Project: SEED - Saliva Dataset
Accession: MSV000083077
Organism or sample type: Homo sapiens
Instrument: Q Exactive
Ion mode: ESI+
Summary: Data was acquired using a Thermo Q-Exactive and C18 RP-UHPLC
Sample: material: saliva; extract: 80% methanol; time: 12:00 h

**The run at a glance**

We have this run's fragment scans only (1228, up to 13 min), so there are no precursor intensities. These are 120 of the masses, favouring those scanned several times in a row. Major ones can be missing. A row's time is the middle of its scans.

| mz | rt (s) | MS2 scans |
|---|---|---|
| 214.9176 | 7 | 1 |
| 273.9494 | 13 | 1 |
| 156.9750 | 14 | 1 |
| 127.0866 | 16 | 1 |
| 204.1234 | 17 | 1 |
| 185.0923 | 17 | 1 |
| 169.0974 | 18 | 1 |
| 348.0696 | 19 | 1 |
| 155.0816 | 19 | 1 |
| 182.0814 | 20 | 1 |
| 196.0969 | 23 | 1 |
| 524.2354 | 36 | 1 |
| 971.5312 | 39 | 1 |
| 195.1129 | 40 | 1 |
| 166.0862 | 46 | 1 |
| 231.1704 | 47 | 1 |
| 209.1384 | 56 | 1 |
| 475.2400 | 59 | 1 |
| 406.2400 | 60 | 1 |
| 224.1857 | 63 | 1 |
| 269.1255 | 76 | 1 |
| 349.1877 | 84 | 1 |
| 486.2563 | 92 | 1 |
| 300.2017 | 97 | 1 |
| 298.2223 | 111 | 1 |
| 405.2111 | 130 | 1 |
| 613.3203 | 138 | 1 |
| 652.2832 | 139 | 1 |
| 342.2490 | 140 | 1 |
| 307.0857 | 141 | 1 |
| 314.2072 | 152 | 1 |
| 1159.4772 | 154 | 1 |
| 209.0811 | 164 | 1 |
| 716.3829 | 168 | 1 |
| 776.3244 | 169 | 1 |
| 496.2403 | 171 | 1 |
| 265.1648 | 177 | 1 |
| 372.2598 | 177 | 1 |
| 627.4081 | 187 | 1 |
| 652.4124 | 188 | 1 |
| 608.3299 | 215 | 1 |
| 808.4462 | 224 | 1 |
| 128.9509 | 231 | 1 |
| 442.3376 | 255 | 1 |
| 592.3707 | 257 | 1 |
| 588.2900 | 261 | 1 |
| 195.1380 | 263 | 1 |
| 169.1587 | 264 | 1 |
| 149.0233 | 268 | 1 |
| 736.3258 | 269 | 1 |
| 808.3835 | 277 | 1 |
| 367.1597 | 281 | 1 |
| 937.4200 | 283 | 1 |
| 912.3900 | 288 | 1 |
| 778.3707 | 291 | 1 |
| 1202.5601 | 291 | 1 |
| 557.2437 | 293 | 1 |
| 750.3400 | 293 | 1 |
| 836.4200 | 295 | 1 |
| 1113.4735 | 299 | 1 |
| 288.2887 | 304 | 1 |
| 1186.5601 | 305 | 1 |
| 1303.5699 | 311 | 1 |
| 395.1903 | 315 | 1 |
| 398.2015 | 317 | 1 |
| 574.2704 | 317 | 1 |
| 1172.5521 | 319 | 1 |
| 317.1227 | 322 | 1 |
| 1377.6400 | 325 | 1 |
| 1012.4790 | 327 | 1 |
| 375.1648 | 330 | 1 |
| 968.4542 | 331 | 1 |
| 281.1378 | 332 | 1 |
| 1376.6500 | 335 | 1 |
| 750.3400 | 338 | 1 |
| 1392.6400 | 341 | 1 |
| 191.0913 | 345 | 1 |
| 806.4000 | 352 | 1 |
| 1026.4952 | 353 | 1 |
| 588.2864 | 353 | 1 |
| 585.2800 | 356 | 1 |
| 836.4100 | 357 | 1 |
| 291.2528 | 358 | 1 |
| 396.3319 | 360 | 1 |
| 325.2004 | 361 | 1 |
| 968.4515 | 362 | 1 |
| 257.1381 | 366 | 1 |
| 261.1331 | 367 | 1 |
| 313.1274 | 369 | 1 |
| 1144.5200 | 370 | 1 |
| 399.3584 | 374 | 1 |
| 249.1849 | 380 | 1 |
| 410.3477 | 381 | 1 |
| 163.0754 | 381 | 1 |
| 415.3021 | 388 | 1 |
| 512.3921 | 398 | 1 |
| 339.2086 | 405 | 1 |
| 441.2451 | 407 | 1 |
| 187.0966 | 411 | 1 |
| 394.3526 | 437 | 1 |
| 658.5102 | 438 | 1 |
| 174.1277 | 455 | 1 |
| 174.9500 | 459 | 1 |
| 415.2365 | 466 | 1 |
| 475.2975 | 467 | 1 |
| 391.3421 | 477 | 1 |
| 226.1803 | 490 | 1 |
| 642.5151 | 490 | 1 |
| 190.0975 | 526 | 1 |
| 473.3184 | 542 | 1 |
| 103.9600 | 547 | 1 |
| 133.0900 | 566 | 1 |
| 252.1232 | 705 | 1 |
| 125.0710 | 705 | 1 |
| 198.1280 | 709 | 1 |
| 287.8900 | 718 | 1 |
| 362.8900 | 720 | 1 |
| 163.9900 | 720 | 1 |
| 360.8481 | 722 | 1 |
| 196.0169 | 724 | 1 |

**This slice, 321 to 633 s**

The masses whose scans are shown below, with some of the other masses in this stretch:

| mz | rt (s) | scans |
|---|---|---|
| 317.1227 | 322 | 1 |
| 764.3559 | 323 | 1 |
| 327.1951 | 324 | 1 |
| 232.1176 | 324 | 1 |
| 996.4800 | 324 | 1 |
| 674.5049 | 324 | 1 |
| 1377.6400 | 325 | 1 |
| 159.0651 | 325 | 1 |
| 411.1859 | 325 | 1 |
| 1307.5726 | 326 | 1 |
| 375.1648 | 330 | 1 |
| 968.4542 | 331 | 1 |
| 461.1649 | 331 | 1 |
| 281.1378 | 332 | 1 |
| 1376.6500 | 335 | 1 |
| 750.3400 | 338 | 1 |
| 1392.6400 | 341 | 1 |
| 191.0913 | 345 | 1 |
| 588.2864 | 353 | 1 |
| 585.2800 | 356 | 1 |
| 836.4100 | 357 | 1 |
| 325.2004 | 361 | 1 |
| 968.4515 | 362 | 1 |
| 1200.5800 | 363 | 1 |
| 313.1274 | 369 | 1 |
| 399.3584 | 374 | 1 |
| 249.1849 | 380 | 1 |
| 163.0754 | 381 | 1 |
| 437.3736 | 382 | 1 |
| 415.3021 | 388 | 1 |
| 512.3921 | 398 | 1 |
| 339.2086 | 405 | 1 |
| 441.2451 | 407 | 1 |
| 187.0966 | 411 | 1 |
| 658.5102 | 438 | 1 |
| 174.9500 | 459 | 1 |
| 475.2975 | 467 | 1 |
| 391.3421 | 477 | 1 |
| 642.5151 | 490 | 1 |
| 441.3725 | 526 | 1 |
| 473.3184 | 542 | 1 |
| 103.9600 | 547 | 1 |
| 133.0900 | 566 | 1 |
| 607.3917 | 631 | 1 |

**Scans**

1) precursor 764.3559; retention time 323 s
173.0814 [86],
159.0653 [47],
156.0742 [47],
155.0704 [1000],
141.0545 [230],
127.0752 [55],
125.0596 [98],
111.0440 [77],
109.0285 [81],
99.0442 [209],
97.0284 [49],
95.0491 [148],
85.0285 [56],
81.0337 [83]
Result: C31H58NO20+; most likely C31H54O20 as [M+NH4]+. No structure assigned. Confidence 0.85.
Annotated peaks:
  m/z 81.0337 C5H5O+
  m/z 85.0285 C4H5O2+
  m/z 95.0491 C6H7O+
  m/z 97.0284 C5H5O2+
  m/z 99.0442 C5H7O2+
  m/z 109.0285 C6H5O2+
  m/z 111.0440 C6H7O2+
  m/z 125.0596 C7H9O2+
  m/z 127.0752 C7H11O2+
  m/z 141.0545 C7H9O3+
  m/z 155.0704 C8H11O3+
  m/z 159.0653 C7H11O4+
  m/z 173.0814 C8H13O4+

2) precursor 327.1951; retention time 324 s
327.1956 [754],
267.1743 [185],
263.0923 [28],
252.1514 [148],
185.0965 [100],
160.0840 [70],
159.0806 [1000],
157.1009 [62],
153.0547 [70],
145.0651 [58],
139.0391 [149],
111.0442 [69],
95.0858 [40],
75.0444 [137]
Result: Best ion formula, uncertain: C21H27O3+. Confidence 0.89.
Annotated peaks:
  m/z 75.0444 C3H7O2+
  m/z 95.0858 C7H11+
  m/z 111.0442 C6H7O2+
  m/z 139.0391 C7H7O3+
  m/z 145.0651 C10H9O+
  m/z 153.0547 C8H9O3+
  m/z 157.1009 C12H13+
  m/z 159.0806 C11H11O+
  m/z 185.0965 C13H13O+
  m/z 252.1514 C18H20O+•
  m/z 267.1743 C19H23O+ (loss of C2H4O2)
  m/z 327.1956 C21H27O3+ precursor
Candidates, with the chance of each:
  C#CCOc1ccc2c(c1)C1(C)CCCC(C)(C(=O)OC)C1CC2 as [M+H]+ 0.07
  Benthaminin 1, COC(=O)C1(C)CCCC2(C)c3cc4occc4c(C)c3CCC12 as [M+H]+ 0.06
  C=C(C)c1ccc2c(c1)C(=O)CC1C(C)(C(=O)OC)CCCC21C as [M+H]+ (in silico) 0.06
  Methyl 15-hydroxy-7-oxodehydroabietate, COC(=O)C1(C)CCCC2(C)c3ccc(C(C)(C)O)cc3C(=O)CC12 as [M+H-H2O]+ 0.06
  COC(=O)C1(C)CCCC2(C)c3ccc(C=CC=O)cc3CCC12 as [M+H]+ 0.04
  not listed 0.71

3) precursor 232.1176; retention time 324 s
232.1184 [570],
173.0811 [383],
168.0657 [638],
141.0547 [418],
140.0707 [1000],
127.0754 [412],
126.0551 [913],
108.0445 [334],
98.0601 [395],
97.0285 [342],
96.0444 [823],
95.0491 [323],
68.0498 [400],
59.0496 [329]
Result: Best ion formula, uncertain: C10H18NO5+. Confidence 0.81.
Annotated peaks:
  m/z 59.0496 C3H7O+
  m/z 68.0498 C4H6N+
  m/z 95.0491 C6H7O+
  m/z 96.0444 C5H6NO+
  m/z 97.0285 C5H5O2+
  m/z 98.0601 C5H8NO+
  m/z 108.0445 C6H6NO+
  m/z 126.0551 C6H8NO2+
  m/z 127.0754 C7H11O2+
  m/z 140.0707 C7H10NO2+ (loss of C3H8O3)
  m/z 141.0547 C7H9O3+ (loss of C3H9NO2)
  m/z 168.0657 C8H10NO3+
  m/z 173.0811 C8H13O4+ (loss of C2H5NO)
  m/z 232.1184 C10H18NO5+ precursor

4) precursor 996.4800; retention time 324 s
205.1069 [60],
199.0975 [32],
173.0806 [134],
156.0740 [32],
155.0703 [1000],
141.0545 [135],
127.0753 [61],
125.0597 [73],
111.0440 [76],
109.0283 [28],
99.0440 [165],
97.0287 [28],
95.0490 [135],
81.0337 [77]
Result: Low-mass fragments fit 155.0703 C8H11O3+, 141.0545 C7H9O3+, 127.0753 C7H11O2+, 125.0597 C7H9O2+, 111.0440 C6H7O2+, 99.0440 C5H7O2+, 95.0490 C6H7O+, 81.0337 C5H5O+. Formula: undetermined. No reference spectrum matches.

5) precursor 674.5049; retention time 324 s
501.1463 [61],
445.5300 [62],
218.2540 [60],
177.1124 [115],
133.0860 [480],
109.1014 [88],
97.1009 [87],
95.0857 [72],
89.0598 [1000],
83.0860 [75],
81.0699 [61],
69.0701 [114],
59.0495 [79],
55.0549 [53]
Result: Tentatively CCCCCCCCCCCOCCOCCOCCOCCOCCOCCOCCOCCOCCOCCOCCO or a related isomer (C33H68O12, [M+NH4]+). Confidence 0.51.
Annotated peaks:
  m/z 55.0549 C4H7+
  m/z 59.0495 C3H7O+
  m/z 69.0701 C5H9+
  m/z 81.0699 C6H9+
  m/z 83.0860 C6H11+
  m/z 89.0598 C4H9O2+
  m/z 95.0857 C7H11+
  m/z 97.1009 C7H13+
  m/z 109.1014 C8H13+
  m/z 133.0860 C6H13O3+
  m/z 177.1124 C8H17O4+

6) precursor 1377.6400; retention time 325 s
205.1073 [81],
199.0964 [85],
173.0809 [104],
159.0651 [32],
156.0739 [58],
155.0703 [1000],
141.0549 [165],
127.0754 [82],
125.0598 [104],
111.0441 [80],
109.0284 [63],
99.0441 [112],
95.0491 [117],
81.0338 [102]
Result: Low-mass fragments fit 155.0703 C8H11O3+, 141.0549 C7H9O3+, 127.0754 C7H11O2+, 125.0598 C7H9O2+, 111.0441 C6H7O2+, 109.0284 C6H5O2+, 99.0441 C5H7O2+, 95.0491 C6H7O+, 81.0338 C5H5O+. Formula: undetermined. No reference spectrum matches.

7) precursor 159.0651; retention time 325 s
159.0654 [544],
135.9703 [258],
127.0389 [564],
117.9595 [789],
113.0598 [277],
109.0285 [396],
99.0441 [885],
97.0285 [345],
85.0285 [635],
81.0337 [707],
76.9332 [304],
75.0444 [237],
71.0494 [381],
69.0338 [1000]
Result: C7H11O4+; most likely C7H10O4 as [M+H]+. No structure assigned. Confidence 0.75.
Annotated peaks:
  m/z 69.0338 C4H5O+ (loss of C3H6O3)
  m/z 71.0494 C4H7O+ (loss of C3H4O3)
  m/z 75.0444 C3H7O2+ (loss of C4H4O2)
  m/z 81.0337 C5H5O+ (loss of C2H6O3)
  m/z 85.0285 C4H5O2+ (loss of C3H6O2)
  m/z 97.0285 C5H5O2+ (loss of C2H6O2)
  m/z 99.0441 C5H7O2+ (loss of C2H4O2)
  m/z 109.0285 C6H5O2+
  m/z 113.0598 C6H9O2+ (loss of CH2O2)
  m/z 127.0389 C6H7O3+ (loss of CH4O)
  m/z 159.0654 C7H11O4+ precursor

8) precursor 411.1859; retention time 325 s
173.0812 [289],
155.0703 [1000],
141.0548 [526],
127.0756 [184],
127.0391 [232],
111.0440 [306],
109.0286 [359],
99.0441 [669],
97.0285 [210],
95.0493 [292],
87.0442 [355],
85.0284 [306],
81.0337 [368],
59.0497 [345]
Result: Best ion formula, uncertain: C17H31O11+. Confidence 0.79.
Annotated peaks:
  m/z 59.0497 C3H7O+
  m/z 81.0337 C5H5O+
  m/z 85.0284 C4H5O2+
  m/z 87.0442 C4H7O2+
  m/z 95.0493 C6H7O+
  m/z 97.0285 C5H5O2+
  m/z 99.0441 C5H7O2+
  m/z 109.0286 C6H5O2+
  m/z 111.0440 C6H7O2+
  m/z 127.0391 C6H7O3+
  m/z 127.0756 C7H11O2+
  m/z 141.0548 C7H9O3+
  m/z 155.0703 C8H11O3+
  m/z 173.0812 C8H13O4+

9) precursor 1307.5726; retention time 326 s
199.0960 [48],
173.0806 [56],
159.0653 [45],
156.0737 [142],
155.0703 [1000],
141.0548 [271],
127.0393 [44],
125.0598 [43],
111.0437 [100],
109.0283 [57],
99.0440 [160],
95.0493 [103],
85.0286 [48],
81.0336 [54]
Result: Low-mass fragments fit 155.0703 C8H11O3+, 141.0548 C7H9O3+, 109.0283 C6H5O2+, 99.0440 C5H7O2+, 95.0493 C6H7O+, 81.0336 C5H5O+. Formula: undetermined. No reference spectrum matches.

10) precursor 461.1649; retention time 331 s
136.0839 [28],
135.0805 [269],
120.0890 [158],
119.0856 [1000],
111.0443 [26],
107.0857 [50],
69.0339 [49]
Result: Low-mass fragments fit 135.0805 C9H11O+, 119.0856 C9H11+. Ranked ion formulas (unconfirmed): C25H25N4O3S+, score 0.30. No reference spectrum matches.

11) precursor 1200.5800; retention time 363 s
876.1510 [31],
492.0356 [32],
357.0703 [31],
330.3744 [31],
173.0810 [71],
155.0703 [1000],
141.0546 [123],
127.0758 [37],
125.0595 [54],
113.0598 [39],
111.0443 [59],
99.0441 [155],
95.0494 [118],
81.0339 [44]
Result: Low-mass fragments fit 155.0703 C8H11O3+, 141.0546 C7H9O3+, 125.0595 C7H9O2+, 111.0443 C6H7O2+, 99.0441 C5H7O2+, 95.0494 C6H7O+. Formula: undetermined. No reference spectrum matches.

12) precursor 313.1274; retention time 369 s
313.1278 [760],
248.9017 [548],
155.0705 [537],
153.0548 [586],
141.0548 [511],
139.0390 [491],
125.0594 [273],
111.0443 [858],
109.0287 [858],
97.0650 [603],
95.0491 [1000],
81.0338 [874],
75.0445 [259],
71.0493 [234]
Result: Best ion formula, uncertain: C15H21O7+. Confidence 0.56.
Annotated peaks:
  m/z 71.0493 C4H7O+
  m/z 75.0445 C3H7O2+
  m/z 81.0338 C5H5O+
  m/z 95.0491 C6H7O+
  m/z 97.0650 C6H9O+
  m/z 109.0287 C6H5O2+
  m/z 111.0443 C6H7O2+
  m/z 125.0594 C7H9O2+
  m/z 139.0390 C7H7O3+
  m/z 141.0548 C7H9O3+
  m/z 153.0548 C8H9O3+
  m/z 155.0705 C8H11O3+
  m/z 313.1278 C15H21O7+ precursor

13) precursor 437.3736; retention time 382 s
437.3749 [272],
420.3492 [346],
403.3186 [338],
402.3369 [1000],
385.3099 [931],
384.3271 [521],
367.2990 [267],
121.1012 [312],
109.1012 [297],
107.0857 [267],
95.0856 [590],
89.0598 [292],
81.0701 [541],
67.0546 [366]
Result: C26H49N2O3+ fits the precursor's mass; [M+H]+ of C26H48N2O3. Structure not assigned.
Annotated peaks:
  m/z 67.0546 C5H7+
  m/z 81.0701 C6H9+
  m/z 95.0856 C7H11+
  m/z 107.0857 C8H11+
  m/z 109.1012 C8H13+
  m/z 121.1012 C9H13+
  m/z 384.3271 C26H42NO+ (loss of 2 H2O + NH3)
  m/z 402.3369 C26H44NO2+ (loss of H2O + NH3)
  m/z 420.3492 C26H46NO3+ (loss of NH3)
  m/z 437.3749 C26H49N2O3+ precursor

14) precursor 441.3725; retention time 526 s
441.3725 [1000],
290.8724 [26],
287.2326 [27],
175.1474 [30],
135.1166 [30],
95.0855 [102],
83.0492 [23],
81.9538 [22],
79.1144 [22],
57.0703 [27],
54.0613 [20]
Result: The ion is C30H49O2+. Confidence 0.96.
Annotated peaks:
  m/z 57.0703 C4H9+
  m/z 83.0492 C5H7O+
  m/z 95.0855 C7H11+
  m/z 135.1166 C10H15+
  m/z 175.1474 C13H19+
  m/z 441.3725 C30H49O2+ precursor
Candidates, with the chance of each:
  ocotillone, CC(C)(O)C1CCC(C)(C2CCC3(C)C2CCC2C4(C)CCC(=O)C(C)(C)C4CCC23C)O1 as [M+H-H2O]+ 0.14
  CCC(CCC(C)C1CCC2C3CC(=O)C4=CC(OC)=CCC4(C)C3CCC12C)C(C)C as [M+H]+ 0.08
  CC(C)CCCC(C)C1CCC2C3CC=C4CC(C(=O)CC=O)CCC4(C)C3CCC12C as [M+H]+ 0.03
  not listed 0.75

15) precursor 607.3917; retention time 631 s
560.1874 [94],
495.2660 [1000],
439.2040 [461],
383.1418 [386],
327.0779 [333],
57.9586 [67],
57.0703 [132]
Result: C38H56O4P+; most likely C38H55O4P as [M+H]+. No structure assigned. Confidence 0.84.
Annotated peaks:
  m/z 57.0703 C4H9+
  m/z 327.0779 C18H16O4P+
  m/z 383.1418 C22H24O4P+
  m/z 439.2040 C26H32O4P+
  m/z 495.2660 C30H40O4P+
Candidates for C38H55O4P [M+H]+, with the chance of each:
  CC(C)(C)c1ccc(OP(=O)(Oc2ccc(C(C)(C)C)cc2C(C)(C)C)Oc2ccc(C(C)(C)C)cc2C(C)(C)C)cc1 (in silico) 0.16
  (2-tert-butylphenyl) bis(2,4-ditert-butylphenyl) phosphate, CC(C)(C)c1ccc(OP(=O)(Oc2ccccc2C(C)(C)C)Oc2ccc(C(C)(C)C)cc2C(C)(C)C)c(C(C)(C)C)c1 0.04
  not listed 0.80

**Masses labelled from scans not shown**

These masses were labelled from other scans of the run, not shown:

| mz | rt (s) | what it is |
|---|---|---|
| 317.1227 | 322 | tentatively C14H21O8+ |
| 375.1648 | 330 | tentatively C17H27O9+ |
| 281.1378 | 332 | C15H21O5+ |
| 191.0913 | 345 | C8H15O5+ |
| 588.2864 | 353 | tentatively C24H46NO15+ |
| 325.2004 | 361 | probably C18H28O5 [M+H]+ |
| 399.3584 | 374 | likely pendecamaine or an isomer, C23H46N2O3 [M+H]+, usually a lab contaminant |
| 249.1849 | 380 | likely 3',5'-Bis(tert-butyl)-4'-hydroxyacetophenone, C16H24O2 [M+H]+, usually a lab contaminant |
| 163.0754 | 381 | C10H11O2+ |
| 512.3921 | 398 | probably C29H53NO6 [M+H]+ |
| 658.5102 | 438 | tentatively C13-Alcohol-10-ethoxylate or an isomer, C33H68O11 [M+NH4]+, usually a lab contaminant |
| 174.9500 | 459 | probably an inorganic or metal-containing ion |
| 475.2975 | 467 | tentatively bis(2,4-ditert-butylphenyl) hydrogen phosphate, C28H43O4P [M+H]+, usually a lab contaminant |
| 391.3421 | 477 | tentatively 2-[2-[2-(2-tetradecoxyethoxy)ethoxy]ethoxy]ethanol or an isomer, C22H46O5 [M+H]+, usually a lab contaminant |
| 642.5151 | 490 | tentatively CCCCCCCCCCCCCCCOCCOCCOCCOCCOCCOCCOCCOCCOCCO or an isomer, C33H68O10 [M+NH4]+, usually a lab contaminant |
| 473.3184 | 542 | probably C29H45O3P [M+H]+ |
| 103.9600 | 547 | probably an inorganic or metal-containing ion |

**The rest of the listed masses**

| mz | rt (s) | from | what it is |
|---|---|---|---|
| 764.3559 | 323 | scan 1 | probably C31H54O20 [M+NH4]+ |
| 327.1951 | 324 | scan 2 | tentatively C21H27O3+ |
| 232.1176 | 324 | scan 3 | tentatively C10H18NO5+ |
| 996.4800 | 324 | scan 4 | no label |
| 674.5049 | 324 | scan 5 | tentatively CCCCCCCCCCCOCCOCCOCCOCCOCCOCCOCCOCCOCCOCCOCCO or an isomer, C33H68O12 [M+NH4]+, usually a lab contaminant |
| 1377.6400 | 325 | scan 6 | no label |
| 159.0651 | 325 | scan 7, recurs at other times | probably C7H10O4 [M+H]+ (perhaps background, or a peak's tail) |
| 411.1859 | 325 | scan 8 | tentatively C17H31O11+ |
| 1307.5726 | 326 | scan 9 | no label |
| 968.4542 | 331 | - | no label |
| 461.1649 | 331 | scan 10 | no label |
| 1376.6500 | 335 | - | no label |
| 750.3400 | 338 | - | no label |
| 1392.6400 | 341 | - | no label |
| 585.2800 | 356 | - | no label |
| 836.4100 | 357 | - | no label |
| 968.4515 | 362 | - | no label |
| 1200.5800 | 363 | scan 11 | no label |
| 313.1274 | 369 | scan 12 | tentatively C15H21O7+ |
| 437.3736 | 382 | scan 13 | probably C26H48N2O3 [M+H]+ |
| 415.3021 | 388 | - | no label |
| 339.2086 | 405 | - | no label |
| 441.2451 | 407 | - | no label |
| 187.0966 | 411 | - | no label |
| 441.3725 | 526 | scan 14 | C30H49O2+ |
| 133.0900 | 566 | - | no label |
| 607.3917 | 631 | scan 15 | probably C38H55O4P [M+H]+ |